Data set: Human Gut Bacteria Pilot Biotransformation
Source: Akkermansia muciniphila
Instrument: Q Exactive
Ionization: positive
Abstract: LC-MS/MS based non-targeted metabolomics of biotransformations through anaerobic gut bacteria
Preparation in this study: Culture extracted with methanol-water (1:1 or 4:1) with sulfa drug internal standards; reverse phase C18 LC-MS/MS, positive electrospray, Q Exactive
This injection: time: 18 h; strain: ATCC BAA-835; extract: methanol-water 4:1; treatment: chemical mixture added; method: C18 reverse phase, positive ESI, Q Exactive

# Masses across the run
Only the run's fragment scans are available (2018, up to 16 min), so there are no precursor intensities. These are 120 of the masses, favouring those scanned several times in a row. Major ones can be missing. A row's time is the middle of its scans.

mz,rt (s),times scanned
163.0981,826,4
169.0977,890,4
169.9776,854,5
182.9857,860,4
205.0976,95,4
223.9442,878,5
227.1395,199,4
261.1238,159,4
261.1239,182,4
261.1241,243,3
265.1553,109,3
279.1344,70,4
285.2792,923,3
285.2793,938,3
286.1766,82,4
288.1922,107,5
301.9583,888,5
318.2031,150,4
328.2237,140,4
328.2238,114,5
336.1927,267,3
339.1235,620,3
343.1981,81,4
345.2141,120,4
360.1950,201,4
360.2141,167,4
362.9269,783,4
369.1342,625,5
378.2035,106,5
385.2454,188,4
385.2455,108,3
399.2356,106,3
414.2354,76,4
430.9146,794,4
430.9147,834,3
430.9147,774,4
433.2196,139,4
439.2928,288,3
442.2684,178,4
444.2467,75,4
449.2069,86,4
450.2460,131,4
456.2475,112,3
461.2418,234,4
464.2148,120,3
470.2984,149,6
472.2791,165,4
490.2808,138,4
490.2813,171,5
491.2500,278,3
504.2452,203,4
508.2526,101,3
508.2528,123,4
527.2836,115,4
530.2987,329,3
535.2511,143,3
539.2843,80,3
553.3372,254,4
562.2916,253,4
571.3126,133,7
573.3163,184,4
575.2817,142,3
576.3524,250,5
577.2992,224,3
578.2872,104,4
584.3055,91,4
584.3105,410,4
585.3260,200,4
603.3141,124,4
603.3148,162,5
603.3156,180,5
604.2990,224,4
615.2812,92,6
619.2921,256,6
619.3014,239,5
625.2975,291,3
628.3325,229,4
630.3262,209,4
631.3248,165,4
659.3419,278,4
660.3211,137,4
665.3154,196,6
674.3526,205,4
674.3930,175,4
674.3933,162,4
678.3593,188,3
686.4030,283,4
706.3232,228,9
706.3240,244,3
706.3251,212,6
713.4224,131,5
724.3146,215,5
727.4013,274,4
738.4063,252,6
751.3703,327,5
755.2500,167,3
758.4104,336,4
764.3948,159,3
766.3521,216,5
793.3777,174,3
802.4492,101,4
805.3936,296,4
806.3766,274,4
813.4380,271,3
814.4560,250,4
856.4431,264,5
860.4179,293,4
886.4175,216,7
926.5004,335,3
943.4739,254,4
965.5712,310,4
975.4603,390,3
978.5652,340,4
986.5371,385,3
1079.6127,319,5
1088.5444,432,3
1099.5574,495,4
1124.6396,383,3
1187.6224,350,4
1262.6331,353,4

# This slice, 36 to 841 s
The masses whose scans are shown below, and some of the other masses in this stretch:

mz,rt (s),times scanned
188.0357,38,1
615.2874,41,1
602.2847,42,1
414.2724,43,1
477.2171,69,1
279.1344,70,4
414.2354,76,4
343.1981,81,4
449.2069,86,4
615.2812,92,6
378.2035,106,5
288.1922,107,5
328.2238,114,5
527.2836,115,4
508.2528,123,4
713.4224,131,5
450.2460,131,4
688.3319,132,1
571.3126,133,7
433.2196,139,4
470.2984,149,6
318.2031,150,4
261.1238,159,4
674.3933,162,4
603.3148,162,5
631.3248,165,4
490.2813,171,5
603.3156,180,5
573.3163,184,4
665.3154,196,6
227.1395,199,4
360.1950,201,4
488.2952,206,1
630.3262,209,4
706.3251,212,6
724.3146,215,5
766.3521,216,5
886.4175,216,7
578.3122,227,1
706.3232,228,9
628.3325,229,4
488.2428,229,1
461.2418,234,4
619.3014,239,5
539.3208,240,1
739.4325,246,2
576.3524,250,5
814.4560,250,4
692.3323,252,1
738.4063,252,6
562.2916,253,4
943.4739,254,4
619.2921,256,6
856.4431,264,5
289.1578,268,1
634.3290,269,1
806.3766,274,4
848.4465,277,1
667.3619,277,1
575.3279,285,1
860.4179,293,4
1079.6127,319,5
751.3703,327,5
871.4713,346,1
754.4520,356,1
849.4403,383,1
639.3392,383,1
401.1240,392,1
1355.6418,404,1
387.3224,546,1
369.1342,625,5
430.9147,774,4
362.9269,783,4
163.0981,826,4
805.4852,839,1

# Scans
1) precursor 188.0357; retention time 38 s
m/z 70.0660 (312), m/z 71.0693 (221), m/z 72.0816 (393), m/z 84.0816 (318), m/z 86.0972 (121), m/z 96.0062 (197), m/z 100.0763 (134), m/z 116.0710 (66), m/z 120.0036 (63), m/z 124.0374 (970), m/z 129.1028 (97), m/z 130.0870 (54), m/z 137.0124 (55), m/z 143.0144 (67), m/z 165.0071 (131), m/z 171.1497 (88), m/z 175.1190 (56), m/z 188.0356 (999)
[M+Na]+ of C5H11NO3S, probably Methionine sulfoxide, C[S+]([O-])CCC(N)C(=O)O. Estimated probability 0.76.
Chance of each structure for C5H11NO3S [M+Na]+: Methionine sulfoxide, C[S+]([O-])CCC(N)C(=O)O, p=0.76; not listed, p=0.24
Peak assignments: m/z 70.0660 C4H8N+; m/z 72.0816 C4H10N+; m/z 84.0816 C5H10N+; m/z 96.0062 C2H3NNaO2+ (loss of C3H8OS); m/z 100.0763 C5H10NO+ (loss of HNaO2S); m/z 116.0710 C5H10NO2+ (loss of HNaOS); m/z 124.0374 C4H7NNaO2+ (loss of CH4OS); m/z 143.0144 C4H8NaO2S+ (loss of CH3NO); m/z 188.0356 C5H11NNaO3S+ (precursor)

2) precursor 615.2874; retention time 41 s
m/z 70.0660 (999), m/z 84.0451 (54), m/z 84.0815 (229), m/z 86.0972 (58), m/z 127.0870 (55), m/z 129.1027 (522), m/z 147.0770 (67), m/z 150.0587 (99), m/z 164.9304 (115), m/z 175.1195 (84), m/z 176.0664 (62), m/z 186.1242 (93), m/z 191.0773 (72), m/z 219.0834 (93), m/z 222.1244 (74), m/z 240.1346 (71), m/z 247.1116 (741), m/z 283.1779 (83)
Small ions: 147.0770 C5H11N2O3+, 129.1027 C6H13N2O+, 127.0870 C6H11N2O+, 86.0972 C5H12N+, 84.0815 C5H10N+, 84.0451 C4H6NO+. No confident formula. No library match.

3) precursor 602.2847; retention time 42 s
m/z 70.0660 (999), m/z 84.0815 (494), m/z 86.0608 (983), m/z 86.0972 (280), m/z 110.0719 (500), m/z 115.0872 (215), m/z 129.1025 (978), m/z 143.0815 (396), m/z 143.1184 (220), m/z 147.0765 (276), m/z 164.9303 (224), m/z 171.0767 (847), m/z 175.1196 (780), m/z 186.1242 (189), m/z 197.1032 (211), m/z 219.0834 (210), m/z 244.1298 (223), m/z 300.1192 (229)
Small ions: 171.0767 C7H11N2O3+, 147.0765 C5H11N2O3+, 143.1184 C7H15N2O+, 143.0815 C6H11N2O2+, 129.1025 C6H13N2O+, 115.0872 C5H11N2O+, 110.0719 C5H8N3+, 86.0972 C5H12N+, 86.0608 C4H8NO+, 84.0815 C5H10N+. No confident formula. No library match.

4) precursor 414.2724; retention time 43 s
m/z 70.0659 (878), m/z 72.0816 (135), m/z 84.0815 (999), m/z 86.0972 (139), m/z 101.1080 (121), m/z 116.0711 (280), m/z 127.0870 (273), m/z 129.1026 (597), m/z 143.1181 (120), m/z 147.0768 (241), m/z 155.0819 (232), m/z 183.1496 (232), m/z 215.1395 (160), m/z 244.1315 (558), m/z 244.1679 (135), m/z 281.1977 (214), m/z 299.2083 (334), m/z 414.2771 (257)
C19H36N5O5+; most likely C19H35N5O5 as [M+H]+. No structure assigned. This scan alone may not settle the call. Estimated probability 0.91.
Chance of each structure for C19H35N5O5 [M+H]+: CC(NC(=O)C(N)CCCCN)C(=O)NC(C(=O)N1CCCC1C(=O)O)C(C)C (in silico), p=0.15; not listed, p=0.85
Peak assignments: m/z 70.0659 C4H8N+; m/z 72.0816 C4H10N+; m/z 84.0815 C5H10N+; m/z 86.0972 C5H12N+; m/z 101.1080 C5H13N2+; m/z 116.0711 C5H10NO2+; m/z 127.0870 C6H11N2O+; m/z 129.1026 C6H13N2O+; m/z 143.1181 C7H15N2O+; m/z 147.0768 C5H11N2O3+; m/z 155.0819 C7H11N2O2+; m/z 183.1496 C10H19N2O+; m/z 215.1395 C10H19N2O3+; m/z 281.1977 C14H25N4O2+; m/z 299.2083 C14H27N4O3+; m/z 414.2771 C19H36N5O5+ (precursor)

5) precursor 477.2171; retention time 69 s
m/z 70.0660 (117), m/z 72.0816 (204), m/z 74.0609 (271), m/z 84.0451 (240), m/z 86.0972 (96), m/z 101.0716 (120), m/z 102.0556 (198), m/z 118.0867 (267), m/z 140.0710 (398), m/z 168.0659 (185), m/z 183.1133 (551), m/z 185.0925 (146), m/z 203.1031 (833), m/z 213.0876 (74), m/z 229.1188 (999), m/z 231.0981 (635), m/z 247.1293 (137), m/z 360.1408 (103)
Small ions: 168.0659 C8H10NO3+, 140.0710 C7H10NO2+, 118.0867 C5H12NO2+, 102.0556 C4H8NO2+, 101.0716 C4H9N2O+, 86.0972 C5H12N+, 84.0451 C4H6NO+. No confident formula. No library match.

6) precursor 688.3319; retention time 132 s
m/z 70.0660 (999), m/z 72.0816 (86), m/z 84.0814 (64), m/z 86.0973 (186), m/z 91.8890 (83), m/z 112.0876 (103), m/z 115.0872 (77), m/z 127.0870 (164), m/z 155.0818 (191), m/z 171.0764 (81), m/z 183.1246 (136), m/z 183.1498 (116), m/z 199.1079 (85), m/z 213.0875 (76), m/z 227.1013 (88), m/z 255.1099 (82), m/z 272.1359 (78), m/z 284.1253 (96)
Small ions: 171.0764 C7H11N2O3+, 155.0818 C7H11N2O2+, 127.0870 C6H11N2O+, 115.0872 C5H11N2O+, 112.0876 C5H10N3+, 86.0973 C5H12N+, 84.0814 C5H10N+. No confident formula. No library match.

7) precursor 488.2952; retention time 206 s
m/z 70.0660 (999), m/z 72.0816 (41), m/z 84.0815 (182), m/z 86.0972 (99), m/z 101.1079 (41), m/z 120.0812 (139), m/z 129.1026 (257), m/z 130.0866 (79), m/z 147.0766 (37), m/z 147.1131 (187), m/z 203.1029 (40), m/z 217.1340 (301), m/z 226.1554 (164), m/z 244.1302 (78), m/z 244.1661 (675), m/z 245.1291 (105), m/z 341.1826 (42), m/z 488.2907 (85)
Small ions: 147.1131 C6H15N2O2+, 130.0866 C6H12NO2+, 129.1026 C6H13N2O+, 120.0812 C8H10N+, 86.0972 C5H12N+, 84.0815 C5H10N+. No confident formula. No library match.

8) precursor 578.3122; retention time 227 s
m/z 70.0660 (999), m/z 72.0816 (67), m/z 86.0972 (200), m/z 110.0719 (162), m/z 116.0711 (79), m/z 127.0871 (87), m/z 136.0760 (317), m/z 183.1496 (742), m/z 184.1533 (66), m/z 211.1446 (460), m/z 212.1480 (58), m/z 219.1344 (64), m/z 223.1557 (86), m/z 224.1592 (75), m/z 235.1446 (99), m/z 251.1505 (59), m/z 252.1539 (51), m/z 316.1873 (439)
Small ions: 136.0760 C8H10NO+, 127.0871 C6H11N2O+, 116.0711 C5H10NO2+, 110.0719 C5H8N3+, 86.0972 C5H12N+. No confident formula. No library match.

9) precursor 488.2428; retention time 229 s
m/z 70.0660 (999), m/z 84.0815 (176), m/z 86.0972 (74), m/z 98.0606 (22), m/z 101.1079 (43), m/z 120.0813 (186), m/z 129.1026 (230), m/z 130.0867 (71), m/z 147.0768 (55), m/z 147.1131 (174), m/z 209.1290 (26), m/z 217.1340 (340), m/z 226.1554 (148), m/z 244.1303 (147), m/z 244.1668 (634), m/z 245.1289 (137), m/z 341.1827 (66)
Small ions: 147.1131 C6H15N2O2+, 147.0768 C5H11N2O3+, 130.0867 C6H12NO2+, 129.1026 C6H13N2O+, 120.0813 C8H10N+, 86.0972 C5H12N+, 84.0815 C5H10N+. No confident formula. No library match.

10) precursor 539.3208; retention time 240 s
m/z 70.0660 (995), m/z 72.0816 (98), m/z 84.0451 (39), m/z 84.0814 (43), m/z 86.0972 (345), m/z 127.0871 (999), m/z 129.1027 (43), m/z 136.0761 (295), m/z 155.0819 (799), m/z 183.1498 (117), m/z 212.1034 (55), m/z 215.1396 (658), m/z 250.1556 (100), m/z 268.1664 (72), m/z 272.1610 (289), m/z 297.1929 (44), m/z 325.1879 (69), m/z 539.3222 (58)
Tentatively CCC(C)C(NC(=O)C1CCCN1C(=O)CN)C(=O)NCC(=O)N1CCCC1C(=O)NC(C(=O)O)C(C)C or a related isomer (C25H42N6O7, [M+H]+). Estimated probability 0.51.
Chance of each structure for C25H42N6O7 [M+H]+: CCC(C)C(NC(=O)C1CCCN1C(=O)CN)C(=O)NCC(=O)N1CCCC1C(=O)NC(C(=O)O)C(C)C, p=0.33; CC(C)CC(NC(=O)C1CCCN1C(=O)CN)C(=O)NCC(=O)N1CCCC1C(=O)NC(C(=O)O)C(C)C (in silico), p=0.05; not listed, p=0.62
Peak assignments: m/z 70.0660 C4H8N+; m/z 72.0816 C4H10N+; m/z 84.0814 C5H10N+; m/z 86.0972 C5H12N+; m/z 127.0871 C6H11N2O+; m/z 129.1027 C6H13N2O+; m/z 136.0761 C8H10NO+; m/z 155.0819 C7H11N2O2+; m/z 183.1498 C10H19N2O+; m/z 212.1034 C9H14N3O3+; m/z 215.1396 C10H19N2O3+; m/z 250.1556 C13H20N3O2+; m/z 268.1664 C13H22N3O3+; m/z 272.1610 C12H22N3O4+; m/z 297.1929 C14H25N4O3+; m/z 325.1879 C15H25N4O4+; m/z 539.3222 C25H43N6O7+ (precursor)

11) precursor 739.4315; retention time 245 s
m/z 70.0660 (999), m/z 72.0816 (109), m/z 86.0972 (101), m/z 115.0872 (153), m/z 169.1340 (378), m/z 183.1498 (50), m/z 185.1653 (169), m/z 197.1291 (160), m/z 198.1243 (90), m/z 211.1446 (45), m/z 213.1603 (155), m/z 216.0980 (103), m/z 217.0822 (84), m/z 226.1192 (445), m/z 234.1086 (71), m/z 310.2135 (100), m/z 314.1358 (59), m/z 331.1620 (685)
Small ions: 169.1340 C9H17N2O+, 115.0872 C5H11N2O+, 86.0972 C5H12N+. No confident formula. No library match.

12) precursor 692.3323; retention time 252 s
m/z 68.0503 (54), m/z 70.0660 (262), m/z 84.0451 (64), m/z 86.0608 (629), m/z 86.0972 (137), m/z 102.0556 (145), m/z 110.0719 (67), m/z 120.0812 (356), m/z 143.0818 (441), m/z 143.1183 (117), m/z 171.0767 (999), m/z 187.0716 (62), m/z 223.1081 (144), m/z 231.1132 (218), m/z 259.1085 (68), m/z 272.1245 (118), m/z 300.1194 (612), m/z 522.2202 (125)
Small ions: 171.0767 C7H11N2O3+, 143.1183 C7H15N2O+, 143.0818 C6H11N2O2+, 120.0812 C8H10N+, 110.0719 C5H8N3+, 102.0556 C4H8NO2+, 86.0972 C5H12N+, 86.0608 C4H8NO+, 84.0451 C4H6NO+. No confident formula. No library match.

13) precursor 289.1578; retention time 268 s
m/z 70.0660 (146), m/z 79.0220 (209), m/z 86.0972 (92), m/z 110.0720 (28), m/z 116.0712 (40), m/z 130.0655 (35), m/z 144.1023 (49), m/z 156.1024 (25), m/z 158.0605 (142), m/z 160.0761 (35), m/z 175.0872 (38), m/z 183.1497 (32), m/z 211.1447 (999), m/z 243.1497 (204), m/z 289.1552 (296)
Small ions: 86.0972 C5H12N+. Ranked ion formulas (unconfirmed): C13H25N2O3S+, score 0.40. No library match.

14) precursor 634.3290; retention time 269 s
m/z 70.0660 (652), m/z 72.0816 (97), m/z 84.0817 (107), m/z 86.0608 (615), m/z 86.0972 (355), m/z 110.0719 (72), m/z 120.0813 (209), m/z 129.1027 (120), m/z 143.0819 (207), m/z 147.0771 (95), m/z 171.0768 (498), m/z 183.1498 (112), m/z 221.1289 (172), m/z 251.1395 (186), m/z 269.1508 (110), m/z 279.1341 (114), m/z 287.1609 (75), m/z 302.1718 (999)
Small ions: 171.0768 C7H11N2O3+, 147.0771 C5H11N2O3+, 143.0819 C6H11N2O2+, 129.1027 C6H13N2O+, 120.0813 C8H10N+, 110.0719 C5H8N3+, 86.0972 C5H12N+, 86.0608 C4H8NO+. No confident formula. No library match.

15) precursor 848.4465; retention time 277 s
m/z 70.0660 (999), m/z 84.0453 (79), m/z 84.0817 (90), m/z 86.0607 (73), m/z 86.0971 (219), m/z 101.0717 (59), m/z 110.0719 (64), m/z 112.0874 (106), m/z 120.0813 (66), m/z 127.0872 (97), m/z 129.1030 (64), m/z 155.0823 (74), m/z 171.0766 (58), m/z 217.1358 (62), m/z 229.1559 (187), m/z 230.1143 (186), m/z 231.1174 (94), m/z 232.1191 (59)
Small ions: 171.0766 C7H11N2O3+, 155.0823 C7H11N2O2+, 129.1030 C6H13N2O+, 127.0872 C6H11N2O+, 120.0813 C8H10N+, 112.0874 C5H10N3+, 110.0719 C5H8N3+, 101.0717 C4H9N2O+, 86.0971 C5H12N+, 86.0607 C4H8NO+. No confident formula. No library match.

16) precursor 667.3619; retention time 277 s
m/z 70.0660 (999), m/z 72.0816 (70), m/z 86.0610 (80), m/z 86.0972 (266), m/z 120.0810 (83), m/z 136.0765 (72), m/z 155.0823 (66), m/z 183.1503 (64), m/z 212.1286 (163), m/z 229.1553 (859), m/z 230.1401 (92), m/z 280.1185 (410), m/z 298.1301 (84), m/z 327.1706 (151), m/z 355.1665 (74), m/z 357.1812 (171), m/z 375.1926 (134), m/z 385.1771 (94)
Small ions: 155.0823 C7H11N2O2+, 136.0765 C8H10NO+, 120.0810 C8H10N+, 86.0972 C5H12N+. No confident formula. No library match.

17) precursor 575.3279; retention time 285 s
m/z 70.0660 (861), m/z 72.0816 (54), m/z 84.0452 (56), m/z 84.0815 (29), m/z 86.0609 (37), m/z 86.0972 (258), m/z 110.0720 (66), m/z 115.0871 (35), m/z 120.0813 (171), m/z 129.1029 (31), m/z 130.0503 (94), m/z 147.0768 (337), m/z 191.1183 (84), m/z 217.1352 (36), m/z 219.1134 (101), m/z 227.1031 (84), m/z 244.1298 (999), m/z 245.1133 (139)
Small ions: 147.0768 C5H11N2O3+, 130.0503 C5H8NO3+, 120.0813 C8H10N+, 110.0720 C5H8N3+, 86.0972 C5H12N+. No confident formula. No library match.

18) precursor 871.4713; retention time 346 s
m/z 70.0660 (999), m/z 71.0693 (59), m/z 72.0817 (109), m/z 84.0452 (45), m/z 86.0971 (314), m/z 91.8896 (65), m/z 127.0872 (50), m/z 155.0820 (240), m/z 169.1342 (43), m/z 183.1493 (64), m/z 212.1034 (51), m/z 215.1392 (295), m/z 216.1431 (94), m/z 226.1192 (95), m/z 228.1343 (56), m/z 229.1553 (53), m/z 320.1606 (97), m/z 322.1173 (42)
Small ions: 155.0820 C7H11N2O2+, 127.0872 C6H11N2O+, 86.0971 C5H12N+. No confident formula. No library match.

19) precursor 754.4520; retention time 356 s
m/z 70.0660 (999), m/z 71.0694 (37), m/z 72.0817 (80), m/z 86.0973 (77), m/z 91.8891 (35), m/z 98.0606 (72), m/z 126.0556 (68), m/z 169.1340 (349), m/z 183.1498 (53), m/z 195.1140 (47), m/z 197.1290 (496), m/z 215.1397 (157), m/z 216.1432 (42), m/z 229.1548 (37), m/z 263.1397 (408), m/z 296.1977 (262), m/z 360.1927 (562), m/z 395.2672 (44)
The ion is C39H60N7O8+. Estimated probability 0.96. Likely class: Polypeptides. This scan alone may not settle the call.
Peak assignments: m/z 70.0660 C4H8N+; m/z 72.0817 C4H10N+; m/z 86.0973 C5H12N+; m/z 98.0606 C5H8NO+; m/z 126.0556 C6H8NO2+; m/z 169.1340 C9H17N2O+; m/z 183.1498 C10H19N2O+; m/z 195.1140 C10H15N2O2+; m/z 197.1290 C10H17N2O2+; m/z 215.1397 C10H19N2O3+; m/z 263.1397 C14H19N2O3+; m/z 296.1977 C15H26N3O3+; m/z 360.1927 C19H26N3O4+; m/z 395.2672 C20H35N4O4+

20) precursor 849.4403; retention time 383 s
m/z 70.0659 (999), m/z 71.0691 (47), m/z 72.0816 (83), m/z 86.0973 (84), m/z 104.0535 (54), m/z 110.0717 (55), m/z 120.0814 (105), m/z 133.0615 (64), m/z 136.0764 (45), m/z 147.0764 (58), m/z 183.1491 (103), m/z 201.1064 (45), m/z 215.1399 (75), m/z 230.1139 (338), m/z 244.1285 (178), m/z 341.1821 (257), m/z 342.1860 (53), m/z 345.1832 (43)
Small ions: 147.0764 C5H11N2O3+, 120.0814 C8H10N+, 110.0717 C5H8N3+, 72.0816 C4H10N+. No confident formula. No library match.

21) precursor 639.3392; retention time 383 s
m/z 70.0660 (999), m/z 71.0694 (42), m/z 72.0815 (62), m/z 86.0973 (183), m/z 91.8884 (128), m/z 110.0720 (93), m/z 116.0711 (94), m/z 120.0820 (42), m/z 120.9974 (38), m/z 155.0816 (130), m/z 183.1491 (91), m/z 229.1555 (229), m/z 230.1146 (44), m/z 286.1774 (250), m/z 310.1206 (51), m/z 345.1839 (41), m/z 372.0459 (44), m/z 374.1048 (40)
Small ions: 155.0816 C7H11N2O2+, 116.0711 C5H10NO2+, 110.0720 C5H8N3+, 72.0815 C4H10N+. No confident formula. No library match.

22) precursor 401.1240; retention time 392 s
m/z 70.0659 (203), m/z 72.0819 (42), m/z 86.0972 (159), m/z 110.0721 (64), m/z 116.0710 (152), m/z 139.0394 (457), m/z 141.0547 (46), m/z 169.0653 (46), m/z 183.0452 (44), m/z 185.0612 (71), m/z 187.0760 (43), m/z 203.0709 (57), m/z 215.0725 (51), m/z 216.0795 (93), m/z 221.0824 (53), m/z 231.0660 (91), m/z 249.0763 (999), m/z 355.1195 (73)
Small ions: 139.0394 C7H7O3+, 116.0710 C5H10NO2+, 110.0721 C5H8N3+, 86.0972 C5H12N+. Ranked ion formulas (unconfirmed): C14H21N6O6S+, score 0.09. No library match.

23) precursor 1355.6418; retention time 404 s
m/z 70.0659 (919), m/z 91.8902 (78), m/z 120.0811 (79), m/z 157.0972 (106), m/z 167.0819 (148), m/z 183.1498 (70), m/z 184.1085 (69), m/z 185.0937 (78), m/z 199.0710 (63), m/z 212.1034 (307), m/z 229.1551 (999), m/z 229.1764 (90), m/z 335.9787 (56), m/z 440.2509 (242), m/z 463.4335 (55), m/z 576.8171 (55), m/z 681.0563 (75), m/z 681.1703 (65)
Small ions: 167.0819 C8H11N2O2+, 120.0811 C8H10N+. No confident formula. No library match.

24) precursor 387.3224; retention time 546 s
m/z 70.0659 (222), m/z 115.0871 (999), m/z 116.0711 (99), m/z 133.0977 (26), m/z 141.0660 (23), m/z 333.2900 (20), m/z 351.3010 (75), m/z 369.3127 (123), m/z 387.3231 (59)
Tentatively 3-hydroxyhexadecanoyl ornithine, CCCCCCCCCCCCCC(O)CC(=O)NC(CCCN)C(=O)O or a related isomer (C21H42N2O4, [M+H]+). Estimated probability 0.56.
Peak assignments: m/z 70.0659 C4H8N+; m/z 115.0871 C5H11N2O+; m/z 116.0711 C5H10NO2+; m/z 351.3010 C21H39N2O2+ (loss of 2 H2O); m/z 369.3127 C21H41N2O3+ (loss of H2O); m/z 387.3231 C21H43N2O4+ (precursor)

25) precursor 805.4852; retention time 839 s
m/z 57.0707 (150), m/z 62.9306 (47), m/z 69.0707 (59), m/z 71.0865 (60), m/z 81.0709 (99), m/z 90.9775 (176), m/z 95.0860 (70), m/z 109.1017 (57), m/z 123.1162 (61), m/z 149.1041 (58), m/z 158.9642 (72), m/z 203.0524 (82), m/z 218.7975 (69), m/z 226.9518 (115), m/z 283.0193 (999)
Likely the lipid PI 30:0 (C39H75O13P, [M+Na]+). Estimated probability 0.78.
Peak assignments: m/z 57.0707 C4H9+; m/z 69.0707 C5H9+; m/z 71.0865 C5H11+; m/z 81.0709 C6H9+; m/z 95.0860 C7H11+; m/z 109.1017 C8H13+; m/z 203.0524 C6H12NaO6+; m/z 283.0193 C6H13NaO9P+

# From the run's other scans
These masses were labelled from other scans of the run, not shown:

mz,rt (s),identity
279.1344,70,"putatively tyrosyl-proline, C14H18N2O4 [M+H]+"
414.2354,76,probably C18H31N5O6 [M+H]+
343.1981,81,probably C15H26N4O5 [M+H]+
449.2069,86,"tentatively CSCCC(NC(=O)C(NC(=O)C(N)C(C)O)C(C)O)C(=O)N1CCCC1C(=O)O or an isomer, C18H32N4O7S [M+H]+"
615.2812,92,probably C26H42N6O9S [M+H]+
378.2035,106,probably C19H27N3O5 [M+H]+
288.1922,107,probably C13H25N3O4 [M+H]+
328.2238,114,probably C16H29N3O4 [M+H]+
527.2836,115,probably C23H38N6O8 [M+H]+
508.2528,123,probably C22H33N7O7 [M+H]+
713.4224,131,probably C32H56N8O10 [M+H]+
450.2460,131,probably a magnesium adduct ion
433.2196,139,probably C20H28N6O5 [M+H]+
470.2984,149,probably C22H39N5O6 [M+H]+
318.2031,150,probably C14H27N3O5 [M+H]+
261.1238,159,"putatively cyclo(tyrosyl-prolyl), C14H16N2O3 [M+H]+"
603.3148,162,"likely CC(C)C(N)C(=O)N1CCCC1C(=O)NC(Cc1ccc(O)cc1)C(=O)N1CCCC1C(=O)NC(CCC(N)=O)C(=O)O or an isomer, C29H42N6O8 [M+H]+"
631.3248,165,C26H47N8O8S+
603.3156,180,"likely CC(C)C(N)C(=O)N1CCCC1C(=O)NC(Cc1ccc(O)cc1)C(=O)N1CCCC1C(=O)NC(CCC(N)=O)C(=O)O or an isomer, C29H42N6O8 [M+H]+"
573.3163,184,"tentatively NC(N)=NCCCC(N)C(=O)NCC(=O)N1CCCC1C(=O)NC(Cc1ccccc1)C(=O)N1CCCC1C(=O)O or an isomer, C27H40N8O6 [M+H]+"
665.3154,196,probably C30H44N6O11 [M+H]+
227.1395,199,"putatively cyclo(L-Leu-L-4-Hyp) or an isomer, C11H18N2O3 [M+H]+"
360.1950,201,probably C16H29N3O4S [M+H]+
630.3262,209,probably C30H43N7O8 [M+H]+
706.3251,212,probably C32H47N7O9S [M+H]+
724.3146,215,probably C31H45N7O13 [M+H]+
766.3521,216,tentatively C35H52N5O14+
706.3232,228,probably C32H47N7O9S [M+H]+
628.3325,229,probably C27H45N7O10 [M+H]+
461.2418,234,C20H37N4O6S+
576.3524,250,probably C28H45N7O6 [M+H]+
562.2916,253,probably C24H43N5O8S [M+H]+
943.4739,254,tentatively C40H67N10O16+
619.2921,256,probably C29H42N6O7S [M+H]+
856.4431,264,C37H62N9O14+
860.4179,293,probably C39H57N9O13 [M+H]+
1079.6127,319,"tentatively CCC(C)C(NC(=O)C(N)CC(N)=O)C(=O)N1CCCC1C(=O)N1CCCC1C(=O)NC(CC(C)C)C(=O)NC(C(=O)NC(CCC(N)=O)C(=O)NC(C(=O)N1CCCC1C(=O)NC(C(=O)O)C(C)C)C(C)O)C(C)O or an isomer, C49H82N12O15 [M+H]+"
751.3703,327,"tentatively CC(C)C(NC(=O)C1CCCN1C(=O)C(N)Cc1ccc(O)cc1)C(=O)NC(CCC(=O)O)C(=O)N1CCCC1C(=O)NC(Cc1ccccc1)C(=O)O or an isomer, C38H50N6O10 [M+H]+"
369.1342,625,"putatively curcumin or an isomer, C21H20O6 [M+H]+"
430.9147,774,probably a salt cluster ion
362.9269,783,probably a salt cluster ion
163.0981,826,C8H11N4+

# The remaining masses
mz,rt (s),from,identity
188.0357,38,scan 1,"likely Methionine sulfoxide, C5H11NO3S [M+Na]+"
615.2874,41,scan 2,unknown
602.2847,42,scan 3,unknown
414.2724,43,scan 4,probably C19H35N5O5 [M+H]+
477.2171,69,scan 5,unknown
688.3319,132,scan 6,unknown
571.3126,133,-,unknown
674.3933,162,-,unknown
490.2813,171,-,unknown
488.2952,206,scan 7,unknown
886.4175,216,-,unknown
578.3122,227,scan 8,unknown
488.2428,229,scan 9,unknown
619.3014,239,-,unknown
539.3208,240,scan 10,"tentatively CCC(C)C(NC(=O)C1CCCN1C(=O)CN)C(=O)NCC(=O)N1CCCC1C(=O)NC(C(=O)O)C(C)C or an isomer, C25H42N6O7 [M+H]+"
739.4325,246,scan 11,unknown
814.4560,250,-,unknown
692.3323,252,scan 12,unknown
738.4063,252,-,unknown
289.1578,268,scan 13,unknown
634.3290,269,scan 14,unknown
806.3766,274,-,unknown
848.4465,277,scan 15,unknown
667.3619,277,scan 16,unknown
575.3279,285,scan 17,unknown
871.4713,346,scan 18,unknown
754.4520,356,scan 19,probably C39H60N7O8+
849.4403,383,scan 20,unknown
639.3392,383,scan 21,unknown
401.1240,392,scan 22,unknown
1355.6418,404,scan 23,unknown
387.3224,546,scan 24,"tentatively 3-hydroxyhexadecanoyl ornithine or an isomer, C21H42N2O4 [M+H]+"
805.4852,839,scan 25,"likely PI 30:0, C39H75O13P [M+Na]+"